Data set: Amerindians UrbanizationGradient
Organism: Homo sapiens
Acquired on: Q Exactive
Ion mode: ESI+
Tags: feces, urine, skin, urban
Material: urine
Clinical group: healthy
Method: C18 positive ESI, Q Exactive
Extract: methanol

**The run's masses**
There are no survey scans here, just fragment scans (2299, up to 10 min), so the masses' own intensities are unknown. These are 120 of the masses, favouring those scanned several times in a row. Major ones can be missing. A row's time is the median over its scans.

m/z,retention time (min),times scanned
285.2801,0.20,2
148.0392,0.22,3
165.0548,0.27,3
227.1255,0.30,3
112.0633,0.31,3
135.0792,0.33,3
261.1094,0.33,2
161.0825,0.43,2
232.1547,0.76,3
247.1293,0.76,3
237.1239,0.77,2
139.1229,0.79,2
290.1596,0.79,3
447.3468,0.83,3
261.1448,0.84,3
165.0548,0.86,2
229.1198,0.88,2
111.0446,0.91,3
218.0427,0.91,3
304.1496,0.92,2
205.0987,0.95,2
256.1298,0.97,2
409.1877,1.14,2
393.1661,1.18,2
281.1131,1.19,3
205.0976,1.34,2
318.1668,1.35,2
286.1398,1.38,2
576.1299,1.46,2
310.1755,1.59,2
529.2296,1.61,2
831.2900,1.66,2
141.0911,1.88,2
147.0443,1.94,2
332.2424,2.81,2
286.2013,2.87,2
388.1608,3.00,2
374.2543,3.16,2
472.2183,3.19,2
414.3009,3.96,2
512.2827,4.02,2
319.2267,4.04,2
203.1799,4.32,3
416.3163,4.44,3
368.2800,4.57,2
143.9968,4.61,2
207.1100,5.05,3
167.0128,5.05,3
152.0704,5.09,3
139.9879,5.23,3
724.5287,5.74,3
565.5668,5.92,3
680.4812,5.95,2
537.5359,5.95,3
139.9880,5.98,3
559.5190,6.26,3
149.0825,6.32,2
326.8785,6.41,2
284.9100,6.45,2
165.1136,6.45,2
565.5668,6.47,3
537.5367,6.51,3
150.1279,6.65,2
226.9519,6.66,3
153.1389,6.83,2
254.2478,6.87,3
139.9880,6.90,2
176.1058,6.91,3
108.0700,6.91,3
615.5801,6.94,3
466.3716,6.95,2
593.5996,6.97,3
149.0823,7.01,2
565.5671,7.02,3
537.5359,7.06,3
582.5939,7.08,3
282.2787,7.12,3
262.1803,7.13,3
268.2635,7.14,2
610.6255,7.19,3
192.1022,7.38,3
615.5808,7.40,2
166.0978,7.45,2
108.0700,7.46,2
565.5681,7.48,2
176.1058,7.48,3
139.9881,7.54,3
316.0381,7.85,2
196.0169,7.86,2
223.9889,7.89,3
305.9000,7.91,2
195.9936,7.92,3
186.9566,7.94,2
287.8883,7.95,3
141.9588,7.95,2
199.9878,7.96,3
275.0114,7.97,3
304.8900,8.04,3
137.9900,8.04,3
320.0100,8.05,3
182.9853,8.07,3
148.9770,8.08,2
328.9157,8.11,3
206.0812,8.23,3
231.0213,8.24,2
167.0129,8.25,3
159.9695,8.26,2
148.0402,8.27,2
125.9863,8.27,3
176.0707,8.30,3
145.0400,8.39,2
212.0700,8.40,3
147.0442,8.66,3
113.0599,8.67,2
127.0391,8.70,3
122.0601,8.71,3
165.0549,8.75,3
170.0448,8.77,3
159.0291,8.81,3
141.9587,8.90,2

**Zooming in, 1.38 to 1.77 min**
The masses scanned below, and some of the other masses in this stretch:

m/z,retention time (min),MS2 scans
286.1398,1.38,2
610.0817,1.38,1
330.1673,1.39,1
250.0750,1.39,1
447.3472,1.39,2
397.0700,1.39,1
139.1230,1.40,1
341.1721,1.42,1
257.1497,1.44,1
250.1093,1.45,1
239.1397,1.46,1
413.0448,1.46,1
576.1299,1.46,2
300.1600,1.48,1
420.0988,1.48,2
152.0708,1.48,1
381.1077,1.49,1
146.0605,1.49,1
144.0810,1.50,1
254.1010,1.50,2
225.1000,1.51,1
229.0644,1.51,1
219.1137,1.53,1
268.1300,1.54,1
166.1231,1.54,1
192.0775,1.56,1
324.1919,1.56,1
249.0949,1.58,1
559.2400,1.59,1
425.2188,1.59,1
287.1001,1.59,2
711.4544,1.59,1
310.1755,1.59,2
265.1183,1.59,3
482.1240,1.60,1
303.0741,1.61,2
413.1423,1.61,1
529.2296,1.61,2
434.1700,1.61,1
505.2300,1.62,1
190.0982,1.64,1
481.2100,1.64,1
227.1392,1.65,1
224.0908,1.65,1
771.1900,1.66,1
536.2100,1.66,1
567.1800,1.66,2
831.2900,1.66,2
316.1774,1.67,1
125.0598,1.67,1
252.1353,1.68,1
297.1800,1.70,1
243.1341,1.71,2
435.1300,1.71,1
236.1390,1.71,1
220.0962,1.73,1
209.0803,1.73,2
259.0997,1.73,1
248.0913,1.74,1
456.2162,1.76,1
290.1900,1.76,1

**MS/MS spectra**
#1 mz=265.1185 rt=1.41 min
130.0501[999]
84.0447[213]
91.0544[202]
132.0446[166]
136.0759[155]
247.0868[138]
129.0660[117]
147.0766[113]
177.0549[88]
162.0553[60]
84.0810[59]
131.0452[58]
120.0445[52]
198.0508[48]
Formula C13H16N2O4, ion [M+H]+. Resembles Phenylacetylglutamine (NC(=O)CCC(NC(=O)Cc1ccccc1)C(=O)O) but not peak for peak; possibly an isomer.
Peak assignments: m/z 84.0447 C4H6NO+ (loss of C9H11NO3); m/z 91.0544 C7H7+ (loss of C6H10N2O4); m/z 129.0660 C5H9N2O2+ (loss of C8H8O2); m/z 130.0501 C5H8NO3+ (loss of C8H9NO); m/z 136.0759 C8H10NO+ (loss of C5H7NO3); m/z 147.0766 C5H11N2O3+ (loss of C8H6O)

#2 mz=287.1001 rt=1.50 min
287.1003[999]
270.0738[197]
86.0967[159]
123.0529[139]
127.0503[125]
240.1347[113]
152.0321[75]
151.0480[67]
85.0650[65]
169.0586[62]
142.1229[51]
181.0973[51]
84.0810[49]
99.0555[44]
[M+Na]+ of C13H16N2O4: Phenylacetylglutamine, NC(=O)CCC(NC(=O)Cc1ccccc1)C(=O)O, or an isomer much like it. Class: Carboxylic acids and derivatives.
Chance of each structure for C13H16N2O4 [M+Na]+: 33% Phenylacetylglutamine, NC(=O)CCC(NC(=O)Cc1ccccc1)C(=O)O; 67% none of these
Peak assignments: m/z 84.0810 C5H10N+; m/z 85.0650 C5H9O+; m/z 86.0967 C5H12N+; m/z 99.0555 C4H7N2O+ (loss of C9H9NaO3); m/z 123.0529 C4H8N2NaO+ (loss of C9H8O3); m/z 127.0503 C5H7N2O2+ (loss of C8H9NaO2); m/z 151.0480 C5H8N2NaO2+ (loss of C8H8O2); m/z 152.0321 C5H7NNaO3+ (loss of C8H9NO); m/z 169.0586 C5H10N2NaO3+ (loss of C8H6O); m/z 181.0973 C9H13N2O2+ (loss of C4H3NaO2); m/z 270.0738 C13H13NNaO4+ (loss of NH3); m/z 287.1003 precursor

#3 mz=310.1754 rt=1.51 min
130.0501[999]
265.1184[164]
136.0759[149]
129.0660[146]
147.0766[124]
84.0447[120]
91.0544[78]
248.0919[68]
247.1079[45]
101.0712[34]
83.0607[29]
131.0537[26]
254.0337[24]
Tentative composition C15H24N3O4+. Class: Carboxylic acids and derivatives.
Peak assignments: m/z 84.0447 C4H6NO+; m/z 91.0544 C7H7+; m/z 129.0660 C5H9N2O2+ (loss of C10H15NO2); m/z 130.0501 C5H8NO3+ (loss of C10H16N2O); m/z 136.0759 C8H10NO+ (loss of C7H14N2O3); m/z 147.0766 C5H11N2O3+ (loss of C10H13NO); m/z 247.1079 C13H15N2O3+; m/z 265.1184 C13H17N2O4+ (loss of C2H7N)

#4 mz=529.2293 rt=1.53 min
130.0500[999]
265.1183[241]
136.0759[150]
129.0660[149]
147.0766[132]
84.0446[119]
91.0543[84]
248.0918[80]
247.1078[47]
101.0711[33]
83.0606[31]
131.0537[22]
Appears at about the same time as scan 2, and the two masses fit one molecule, C13H16N2O4, as [M+Na]+ there and [2M+H]+ here. So this ion is probably C26H33N4O8+.
Peak assignments: m/z 84.0446 C4H6NO+; m/z 91.0543 C7H7+; m/z 129.0660 C5H9N2O2+; m/z 130.0500 C5H8NO3+; m/z 136.0759 C8H10NO+; m/z 147.0766 C5H11N2O3+; m/z 247.1078 C13H15N2O3+; m/z 248.0918 C13H14NO4+; m/z 265.1183 C13H17N2O4+

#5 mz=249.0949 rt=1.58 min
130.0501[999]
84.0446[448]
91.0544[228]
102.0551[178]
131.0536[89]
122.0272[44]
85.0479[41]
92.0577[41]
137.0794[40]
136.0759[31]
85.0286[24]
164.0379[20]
Tentative composition C13H14NO4+. What was isolated is the M+1 isotope of that ion.

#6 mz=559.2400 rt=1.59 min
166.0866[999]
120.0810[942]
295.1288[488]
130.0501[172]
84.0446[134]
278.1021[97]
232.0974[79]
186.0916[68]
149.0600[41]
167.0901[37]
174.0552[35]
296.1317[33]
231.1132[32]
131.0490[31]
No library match. Formula: undetermined. By mass alone: 130.0501 C5H8NO3+, 120.0810 C8H10N+, 84.0446 C4H6NO+.

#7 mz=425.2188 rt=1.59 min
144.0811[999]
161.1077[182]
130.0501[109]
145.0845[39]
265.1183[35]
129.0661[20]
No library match. Candidate ion formulas, none certain: C23H29N4O4+, score 0.59. The first would be C23H28N4O4 as [M+H]+. If C23H29N4O4+: assigned product ions: 161.1077 C10H13N2+, 144.0811 C10H10N+, 130.0501 C5H8NO3+.

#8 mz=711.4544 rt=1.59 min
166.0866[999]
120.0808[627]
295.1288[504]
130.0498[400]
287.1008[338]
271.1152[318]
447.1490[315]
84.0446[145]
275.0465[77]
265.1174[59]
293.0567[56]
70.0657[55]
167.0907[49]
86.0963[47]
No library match. Formula: undetermined. By mass alone: 130.0498 C5H8NO3+, 120.0808 C8H10N+, 84.0446 C4H6NO+, 70.0657 C4H8N+.

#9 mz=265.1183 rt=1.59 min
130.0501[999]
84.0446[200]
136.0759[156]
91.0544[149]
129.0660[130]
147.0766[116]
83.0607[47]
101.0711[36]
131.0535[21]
[M+H]+, C13H16N2O4, O=C(O)C(CCC(N)=O)NC(=O)Cc1ccccc1, Phenylacetylglutamine [level 2].
Peak assignments: m/z 83.0607 C4H7N2+ (loss of C9H10O4); m/z 84.0446 C4H6NO+ (loss of C9H11NO3); m/z 91.0544 C7H7+ benzyl/tropylium; m/z 101.0711 C4H9N2O+ (loss of C9H8O3); m/z 129.0660 C5H9N2O2+ (loss of C8H8O2); m/z 130.0501 C5H8NO3+ (loss of C8H9NO); m/z 136.0759 C8H10NO+ (loss of C5H7NO3); m/z 147.0766 C5H11N2O3+ (loss of C8H6O)

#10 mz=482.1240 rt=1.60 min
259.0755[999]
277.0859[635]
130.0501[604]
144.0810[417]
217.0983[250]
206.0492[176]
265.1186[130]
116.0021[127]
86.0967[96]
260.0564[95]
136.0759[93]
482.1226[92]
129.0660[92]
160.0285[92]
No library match. Formula: undetermined. By mass alone: 144.0810 C10H10N+, 130.0501 C5H8NO3+, 129.0660 C5H9N2O2+, 86.0967 C5H12N+.

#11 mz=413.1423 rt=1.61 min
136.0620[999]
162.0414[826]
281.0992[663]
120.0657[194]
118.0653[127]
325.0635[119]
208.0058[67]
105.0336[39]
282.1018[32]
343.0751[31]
[M+H]+, C15H20N6O8, CC(O)C(NC(=O)Nc1ncnc2c1ncn2C1OC(CO)C(O)C1O)C(=O)O, N6-Threonylcarbamoyladenosine [level 2].
Peak assignments: m/z 120.0657 C4H10NO3+; m/z 136.0620 C5H6N5+ protonated adenine; m/z 162.0414 C6H4N5O+; m/z 281.0992 C10H13N6O4+ (loss of C5H8O4)

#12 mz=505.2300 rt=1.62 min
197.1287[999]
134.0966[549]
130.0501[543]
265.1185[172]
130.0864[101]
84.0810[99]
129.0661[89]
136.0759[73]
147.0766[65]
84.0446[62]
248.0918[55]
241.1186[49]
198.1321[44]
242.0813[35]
Tentative composition C24H33N4O8+. This scan alone may not settle the call.
Peak assignments: m/z 84.0446 C4H6NO+; m/z 84.0810 C5H10N+; m/z 129.0661 C5H9N2O2+; m/z 130.0501 C5H8NO3+; m/z 130.0864 C6H12NO2+; m/z 134.0966 C9H12N+; m/z 136.0759 C8H10NO+; m/z 147.0766 C5H11N2O3+; m/z 197.1287 C10H17N2O2+; m/z 241.1186 C11H17N2O4+; m/z 248.0918 C13H14NO4+; m/z 265.1185 C13H17N2O4+

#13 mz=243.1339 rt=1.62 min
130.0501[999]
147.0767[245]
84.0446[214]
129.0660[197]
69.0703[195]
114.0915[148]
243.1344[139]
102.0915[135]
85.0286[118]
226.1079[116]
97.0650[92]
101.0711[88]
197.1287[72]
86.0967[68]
C11H19N2O4+; most likely C11H18N2O4 as [M+H]+. No structure assigned.
Peak assignments: m/z 69.0703 C5H9+ (loss of C6H10N2O4); m/z 84.0446 C4H6NO+ (loss of C7H13NO3); m/z 85.0286 C4H5O2+ (loss of C7H14N2O2); m/z 86.0967 C5H12N+ (loss of C6H7NO4); m/z 97.0650 C6H9O+ (loss of C5H10N2O3); m/z 101.0711 C4H9N2O+ (loss of C7H10O3); m/z 102.0915 C5H12NO+ (loss of C6H7NO3); m/z 114.0915 C6H12NO+ (loss of C5H7NO3); m/z 129.0660 C5H9N2O2+ (loss of C6H10O2); m/z 130.0501 C5H8NO3+ (loss of C6H11NO); m/z 147.0767 C5H11N2O3+ (loss of C6H8O); m/z 197.1287 C10H17N2O2+ (loss of CH2O2); m/z 226.1079 C11H16NO4+ (loss of NH3); m/z 243.1344 precursor

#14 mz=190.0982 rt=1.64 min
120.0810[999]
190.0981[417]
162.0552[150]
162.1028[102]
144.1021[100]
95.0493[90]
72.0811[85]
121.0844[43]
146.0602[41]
Tentative composition C10H12N3O+. This spectrum alone may not be enough to confirm it.
Chance of each structure for C10H11N3O [M+H]+: 10% 2-amino-4-benzyl-1,4-dihydroimidazol-5-one, NC1=NC(Cc2ccccc2)C(=O)N1; 90% none of these
Peak assignments: m/z 95.0493 C6H7O+ (loss of C4H5N3); m/z 120.0810 C8H10N+ (loss of C2H2N2O); m/z 146.0602 C9H8NO+ (loss of CH4N2); m/z 162.1028 C9H12N3+ (loss of CO); m/z 190.0981 precursor

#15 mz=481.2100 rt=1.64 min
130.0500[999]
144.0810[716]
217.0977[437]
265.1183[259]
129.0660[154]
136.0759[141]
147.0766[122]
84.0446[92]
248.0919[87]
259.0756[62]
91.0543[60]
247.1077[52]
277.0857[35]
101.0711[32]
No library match. Formula: undetermined. By mass alone: 147.0766 C5H11N2O3+, 144.0810 C10H10N+, 130.0500 C5H8NO3+, 129.0660 C5H9N2O2+, 91.0543 C7H7+, 84.0446 C4H6NO+.

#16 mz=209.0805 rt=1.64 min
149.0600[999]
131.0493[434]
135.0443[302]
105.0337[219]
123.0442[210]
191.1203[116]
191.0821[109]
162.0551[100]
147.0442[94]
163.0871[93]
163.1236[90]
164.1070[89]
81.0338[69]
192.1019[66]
The ion is C11H13O4+.
Peak assignments: m/z 81.0338 C5H5O+ (loss of C6H8O3); m/z 105.0337 C7H5O+ (loss of C4H8O3); m/z 123.0442 C7H7O2+ (loss of C4H6O2); m/z 131.0493 C9H7O+ (loss of C2H6O3); m/z 135.0443 C8H7O2+ (loss of C3H6O2); m/z 147.0442 C9H7O2+ (loss of C2H6O2); m/z 149.0600 C9H9O2+ (loss of C2H4O2)

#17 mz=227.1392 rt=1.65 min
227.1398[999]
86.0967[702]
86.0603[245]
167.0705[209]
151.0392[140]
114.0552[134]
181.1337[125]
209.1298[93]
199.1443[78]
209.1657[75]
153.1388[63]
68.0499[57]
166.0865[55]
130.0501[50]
C11H19N2O3+; most likely C11H18N2O3 as [M+H]+. No structure assigned. Class: Carboxylic acids and derivatives.
Chance of each structure for C11H18N2O3 [M+H]+: 8% CCC(C)C1NC(=O)C2C(O)CCN2C1=O; 4% CCC(C)C1NC(=O)C2CCC(O)N2C1=O; 3% CC(C)CC1NC(=O)C2C(O)CCN2C1=O; 85% none of these
Peak assignments: m/z 68.0499 C4H6N+ (loss of C7H13NO3); m/z 86.0603 C4H8NO+ (loss of C7H11NO2); m/z 86.0967 C5H12N+ (loss of C6H7NO3); m/z 114.0552 C5H8NO2+ (loss of C6H11NO); m/z 130.0501 C5H8NO3+ (loss of C6H11N); m/z 153.1388 C9H17N2+ (loss of C2H2O3); m/z 166.0865 C9H12NO2+ (loss of C2H7NO); m/z 167.0705 C9H11O3+ (loss of C2H8N2); m/z 181.1337 C10H17N2O+ (loss of CH2O2); m/z 199.1443 C10H19N2O2+ (loss of CO); m/z 209.1298 C11H17N2O2+ (loss of H2O); m/z 227.1398 precursor

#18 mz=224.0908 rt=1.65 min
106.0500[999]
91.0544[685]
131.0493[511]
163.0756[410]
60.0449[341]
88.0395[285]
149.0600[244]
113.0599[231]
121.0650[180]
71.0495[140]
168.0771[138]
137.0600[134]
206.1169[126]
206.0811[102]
Tentative composition C11H14NO4+. This scan alone may not settle the call.
Chance of each structure for C11H13NO4 [M+H]+: 24% Mephenoxalone, COc1ccccc1OCC1CNC(=O)O1; 4% Cytoxazone, COc1ccc(C2N=C(O)OC2CO)cc1; 4% 5-(3,4-dimethoxyphenyl)-1,3-oxazolidin-2-one, COc1ccc(C2CNC(=O)O2)cc1OC; 68% none of these
Peak assignments: m/z 60.0449 C2H6NO+ (loss of C9H8O3); m/z 71.0495 C4H7O+ (loss of C7H7NO3); m/z 88.0395 C3H6NO2+ (loss of C8H8O2); m/z 91.0544 C7H7+ (loss of C4H7NO4); m/z 106.0500 C3H8NO3+ (loss of C8H6O); m/z 113.0599 C6H9O2+ (loss of C5H5NO2); m/z 121.0650 C8H9O+ (loss of C3H5NO3); m/z 131.0493 C9H7O+ (loss of C2H7NO3); m/z 137.0600 C8H9O2+ (loss of C3H5NO2); m/z 149.0600 C9H9O2+ (loss of C2H5NO2); m/z 163.0756 C10H11O2+ (loss of CH3NO2); m/z 206.0811 C11H12NO3+ (loss of H2O)

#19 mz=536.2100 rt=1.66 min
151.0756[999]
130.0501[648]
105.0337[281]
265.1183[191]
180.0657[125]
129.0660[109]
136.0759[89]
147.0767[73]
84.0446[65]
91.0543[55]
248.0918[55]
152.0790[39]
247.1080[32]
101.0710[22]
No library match. Candidate ion formulas, none certain: C21H34N3O13+, score 0.10. By mass alone: 147.0767 C5H11N2O3+, 130.0501 C5H8NO3+, 129.0660 C5H9N2O2+, 91.0543 C7H7+, 84.0446 C4H6NO+.

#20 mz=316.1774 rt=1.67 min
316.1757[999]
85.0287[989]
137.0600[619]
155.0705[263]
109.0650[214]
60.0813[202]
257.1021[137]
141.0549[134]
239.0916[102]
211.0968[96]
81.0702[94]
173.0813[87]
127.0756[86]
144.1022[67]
Lipid: CAR 8:2;O2 (C15H25NO6, [M+H]+). The places of the oxygens and of any double bond are not determined.
Peak assignments: m/z 60.0813 C3H10N+; m/z 81.0702 C6H9+; m/z 85.0287 C4H5O2+; m/z 109.0650 C7H9O+; m/z 127.0756 C7H11O2+ (loss of C8H15NO4); m/z 137.0600 C8H9O2+ (loss of C7H17NO4); m/z 141.0549 C7H9O3+ (loss of C8H17NO3); m/z 144.1022 C7H14NO2+ (loss of C8H12O4); m/z 155.0705 C8H11O3+ (loss of C7H15NO3); m/z 173.0813 C8H13O4+ (loss of C7H13NO2); m/z 211.0968 C11H15O4+ (loss of C4H11NO2); m/z 239.0916 C12H15O5+; m/z 257.1021 C12H17O6+ (loss of C3H9N); m/z 316.1757 precursor

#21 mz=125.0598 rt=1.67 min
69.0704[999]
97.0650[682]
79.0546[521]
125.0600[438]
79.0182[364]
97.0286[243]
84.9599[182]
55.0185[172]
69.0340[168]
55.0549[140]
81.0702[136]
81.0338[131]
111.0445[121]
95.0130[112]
The ion is C7H9O2+.
Peak assignments: m/z 55.0185 C3H3O+ (loss of C4H6O); m/z 55.0549 C4H7+ (loss of C3H2O2); m/z 69.0340 C4H5O+ (loss of C3H4O); m/z 69.0704 C5H9+ (loss of C2O2); m/z 79.0182 C5H3O+ (loss of C2H6O); m/z 79.0546 C6H7+ (loss of CH2O2); m/z 81.0338 C5H5O+ (loss of C2H4O); m/z 81.0702 C6H9+ (loss of CO2); m/z 95.0130 C5H3O2+ (loss of C2H6); m/z 97.0286 C5H5O2+ (loss of C2H4); m/z 97.0650 C6H9O+ (loss of CO); m/z 111.0445 C6H7O2+ (loss of CH2); m/z 125.0600 precursor

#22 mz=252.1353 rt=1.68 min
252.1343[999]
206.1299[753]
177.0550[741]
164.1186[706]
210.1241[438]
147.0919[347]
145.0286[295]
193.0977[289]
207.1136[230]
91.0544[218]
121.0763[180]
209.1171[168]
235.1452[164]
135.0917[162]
C12H18N3O3+; most likely C12H17N3O3 as [M+H]+. No structure assigned. Class: Carboxylic acids and derivatives.
Peak assignments: m/z 91.0544 C7H7+ (loss of C5H11N3O3); m/z 121.0763 C7H9N2+ (loss of C5H9NO3); m/z 135.0917 C8H11N2+ (loss of C4H7NO3); m/z 145.0286 C9H5O2+; m/z 147.0919 C9H11N2+ (loss of C3H7NO3); m/z 164.1186 C9H14N3+ (loss of C3H4O3); m/z 177.0550 C10H9O3+ (loss of C2H9N3); m/z 193.0977 C10H13N2O2+ (loss of C2H5NO); m/z 206.1299 C11H16N3O+ (loss of CH2O2); m/z 207.1136 C11H15N2O2+ (loss of CH3NO); m/z 210.1241 C10H16N3O2+ (loss of C2H2O); m/z 252.1343 precursor

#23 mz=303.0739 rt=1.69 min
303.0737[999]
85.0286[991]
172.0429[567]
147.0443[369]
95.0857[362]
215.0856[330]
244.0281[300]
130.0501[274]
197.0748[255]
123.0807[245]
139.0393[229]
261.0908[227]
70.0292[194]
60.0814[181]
Elutes with scan 2, and the two masses fit one molecule, C13H16N2O4, as [M+Na]+ there and [M+K]+ here. Likely Phenylacetylglutamine, NC(=O)CCC(NC(=O)Cc1ccccc1)C(=O)O (C13H16N2O4, [M+K]+). Class: Carboxylic acids and derivatives. Another ion of the same compound would help confirm this.
Peak assignments: m/z 60.0814 C3H10N+; m/z 70.0292 C3H4NO+; m/z 85.0286 C4H5O2+; m/z 95.0857 C7H11+; m/z 123.0807 C8H11O+ (loss of C5H5KN2O3); m/z 130.0501 C5H8NO3+ (loss of C8H8KNO); m/z 139.0393 C7H7O3+ (loss of C6H9KN2O); m/z 147.0443 C9H7O2+ (loss of C4H9KN2O2); m/z 303.0737 precursor

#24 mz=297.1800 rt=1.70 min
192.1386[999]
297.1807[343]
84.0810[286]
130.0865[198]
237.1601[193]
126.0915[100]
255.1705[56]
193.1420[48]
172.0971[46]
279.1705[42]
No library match. Candidate ion formulas, none certain: C15H25N2O4+, score 0.85. The first would be C15H24N2O4 as [M+H]+. If C15H25N2O4+: assigned ions: 279.1705 C15H23N2O3+, 255.1705 C13H23N2O3+, 237.1601 C13H21N2O2+, 192.1386 C12H18NO+, 172.0971 C8H14NO3+, 130.0865 C6H12NO2+, 126.0915 C7H12NO+, 84.0810 C5H10N+. Losses from the precursor: C2H4O2 to 237.1601.

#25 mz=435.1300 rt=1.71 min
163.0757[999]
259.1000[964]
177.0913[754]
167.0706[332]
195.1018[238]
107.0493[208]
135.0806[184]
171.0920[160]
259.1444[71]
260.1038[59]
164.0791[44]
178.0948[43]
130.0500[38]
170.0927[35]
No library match. Candidate ion formulas, none certain: C22H19N4O6+, score 0.17. By mass alone: 171.0920 C11H11N2+.

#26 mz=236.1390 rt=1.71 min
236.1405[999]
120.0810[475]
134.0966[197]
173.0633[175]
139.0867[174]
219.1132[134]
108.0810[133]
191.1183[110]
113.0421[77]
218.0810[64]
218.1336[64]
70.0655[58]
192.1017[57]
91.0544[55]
Tentative composition C12H18N3O2+.
Peak assignments: m/z 70.0655 C4H8N+ (loss of C8H10N2O2); m/z 91.0544 C7H7+ (loss of C5H11N3O2); m/z 108.0810 C7H10N+ (loss of C5H8N2O2); m/z 120.0810 C8H10N+ (loss of C4H8N2O2); m/z 134.0966 C9H12N+ (loss of C3H6N2O2); m/z 139.0867 C7H11N2O+ (loss of C5H7NO); m/z 191.1183 C11H15N2O+ (loss of CH3NO); m/z 192.1017 C11H14NO2+ (loss of CH4N2); m/z 219.1132 C12H15N2O2+ (loss of NH3); m/z 236.1405 precursor

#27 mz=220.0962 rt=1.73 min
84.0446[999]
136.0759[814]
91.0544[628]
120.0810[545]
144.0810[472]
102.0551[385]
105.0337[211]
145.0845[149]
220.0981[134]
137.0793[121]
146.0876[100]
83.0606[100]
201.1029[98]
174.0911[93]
The ion is C12H14NO3+.
Peak assignments: m/z 84.0446 C4H6NO+ (loss of C8H8O2); m/z 91.0544 C7H7+ (loss of C5H7NO3); m/z 102.0551 C4H8NO2+ (loss of C8H6O); m/z 105.0337 C7H5O+ (loss of C5H9NO2); m/z 120.0810 C8H10N+ (loss of C4H4O3); m/z 136.0759 C8H10NO+ (loss of C4H4O2); m/z 144.0810 C10H10N+ (loss of C2H4O3); m/z 174.0911 C11H12NO+ (loss of CH2O2); m/z 220.0981 precursor

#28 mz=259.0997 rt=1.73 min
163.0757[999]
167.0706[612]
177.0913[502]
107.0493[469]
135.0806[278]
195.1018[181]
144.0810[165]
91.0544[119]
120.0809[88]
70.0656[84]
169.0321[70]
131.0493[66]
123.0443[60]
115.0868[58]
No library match. Candidate ion formulas, none certain: C12H19O4S+, score 0.18. By mass alone: 144.0810 C10H10N+, 120.0809 C8H10N+, 91.0544 C7H7+.

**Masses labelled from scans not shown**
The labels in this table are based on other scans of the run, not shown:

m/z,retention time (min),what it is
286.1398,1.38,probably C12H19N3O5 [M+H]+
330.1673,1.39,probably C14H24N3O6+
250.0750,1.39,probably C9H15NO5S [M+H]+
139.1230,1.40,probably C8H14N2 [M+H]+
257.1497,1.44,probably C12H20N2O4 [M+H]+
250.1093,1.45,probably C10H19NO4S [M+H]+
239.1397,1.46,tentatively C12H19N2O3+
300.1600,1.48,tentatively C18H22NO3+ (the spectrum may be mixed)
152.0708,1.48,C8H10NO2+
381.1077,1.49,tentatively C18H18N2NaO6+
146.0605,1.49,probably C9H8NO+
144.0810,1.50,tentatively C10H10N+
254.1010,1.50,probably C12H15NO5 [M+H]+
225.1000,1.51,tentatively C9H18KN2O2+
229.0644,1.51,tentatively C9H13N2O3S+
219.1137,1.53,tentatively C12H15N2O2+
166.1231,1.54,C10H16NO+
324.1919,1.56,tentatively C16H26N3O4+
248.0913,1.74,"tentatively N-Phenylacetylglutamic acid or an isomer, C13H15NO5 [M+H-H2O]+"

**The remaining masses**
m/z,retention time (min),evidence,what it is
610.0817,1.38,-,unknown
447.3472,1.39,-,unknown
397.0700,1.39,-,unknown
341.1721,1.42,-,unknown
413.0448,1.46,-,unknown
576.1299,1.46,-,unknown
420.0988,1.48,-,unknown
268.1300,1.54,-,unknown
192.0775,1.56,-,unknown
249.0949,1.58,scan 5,perhaps an isotope peak of C13H14NO4+
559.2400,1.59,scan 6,unknown
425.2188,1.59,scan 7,unknown
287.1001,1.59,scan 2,"Phenylacetylglutamine or an isomer, C13H16N2O4 [M+Na]+"
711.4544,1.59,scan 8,unknown
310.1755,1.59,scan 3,tentatively C15H24N3O4+
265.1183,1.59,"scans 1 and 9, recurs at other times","putatively Phenylacetylglutamine, C13H16N2O4 [M+H]+ (perhaps background, or a peak's tail)"
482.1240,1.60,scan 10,unknown
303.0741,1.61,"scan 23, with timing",probably [M+K]+ of the molecule that gives 287.1001 (Phenylacetylglutamine or an isomer)
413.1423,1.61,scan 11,"putatively N6-Threonylcarbamoyladenosine, C15H20N6O8 [M+H]+"
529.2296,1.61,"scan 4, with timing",probably [2M+H]+ of the molecule that gives 287.1001 (Phenylacetylglutamine or an isomer)
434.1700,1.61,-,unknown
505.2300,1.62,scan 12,tentatively C24H33N4O8+
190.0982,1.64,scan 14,tentatively C10H12N3O+
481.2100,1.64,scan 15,unknown
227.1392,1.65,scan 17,probably C11H18N2O3 [M+H]+
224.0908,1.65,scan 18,tentatively C11H14NO4+
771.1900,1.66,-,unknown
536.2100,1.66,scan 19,unknown
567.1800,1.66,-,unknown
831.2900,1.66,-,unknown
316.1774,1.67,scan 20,"CAR 8:2;O2, C15H25NO6 [M+H]+"
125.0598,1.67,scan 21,C7H9O2+
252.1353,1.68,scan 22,probably C12H17N3O3 [M+H]+
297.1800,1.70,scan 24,unknown
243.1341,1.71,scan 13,probably C11H18N2O4 [M+H]+
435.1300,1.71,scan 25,unknown
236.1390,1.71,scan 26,tentatively C12H18N3O2+
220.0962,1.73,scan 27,C12H14NO3+
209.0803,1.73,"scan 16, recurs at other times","C11H13O4+ (perhaps background, or a peak's tail)"
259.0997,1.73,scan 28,unknown
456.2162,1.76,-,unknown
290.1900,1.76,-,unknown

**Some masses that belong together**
- At 1.59 min, 3 masses probably come from one molecule, Phenylacetylglutamine or an isomer (C13H16N2O4): 287.1001 [M+Na]+, 303.0741 [M+K]+ and 529.2296 [2M+H]+.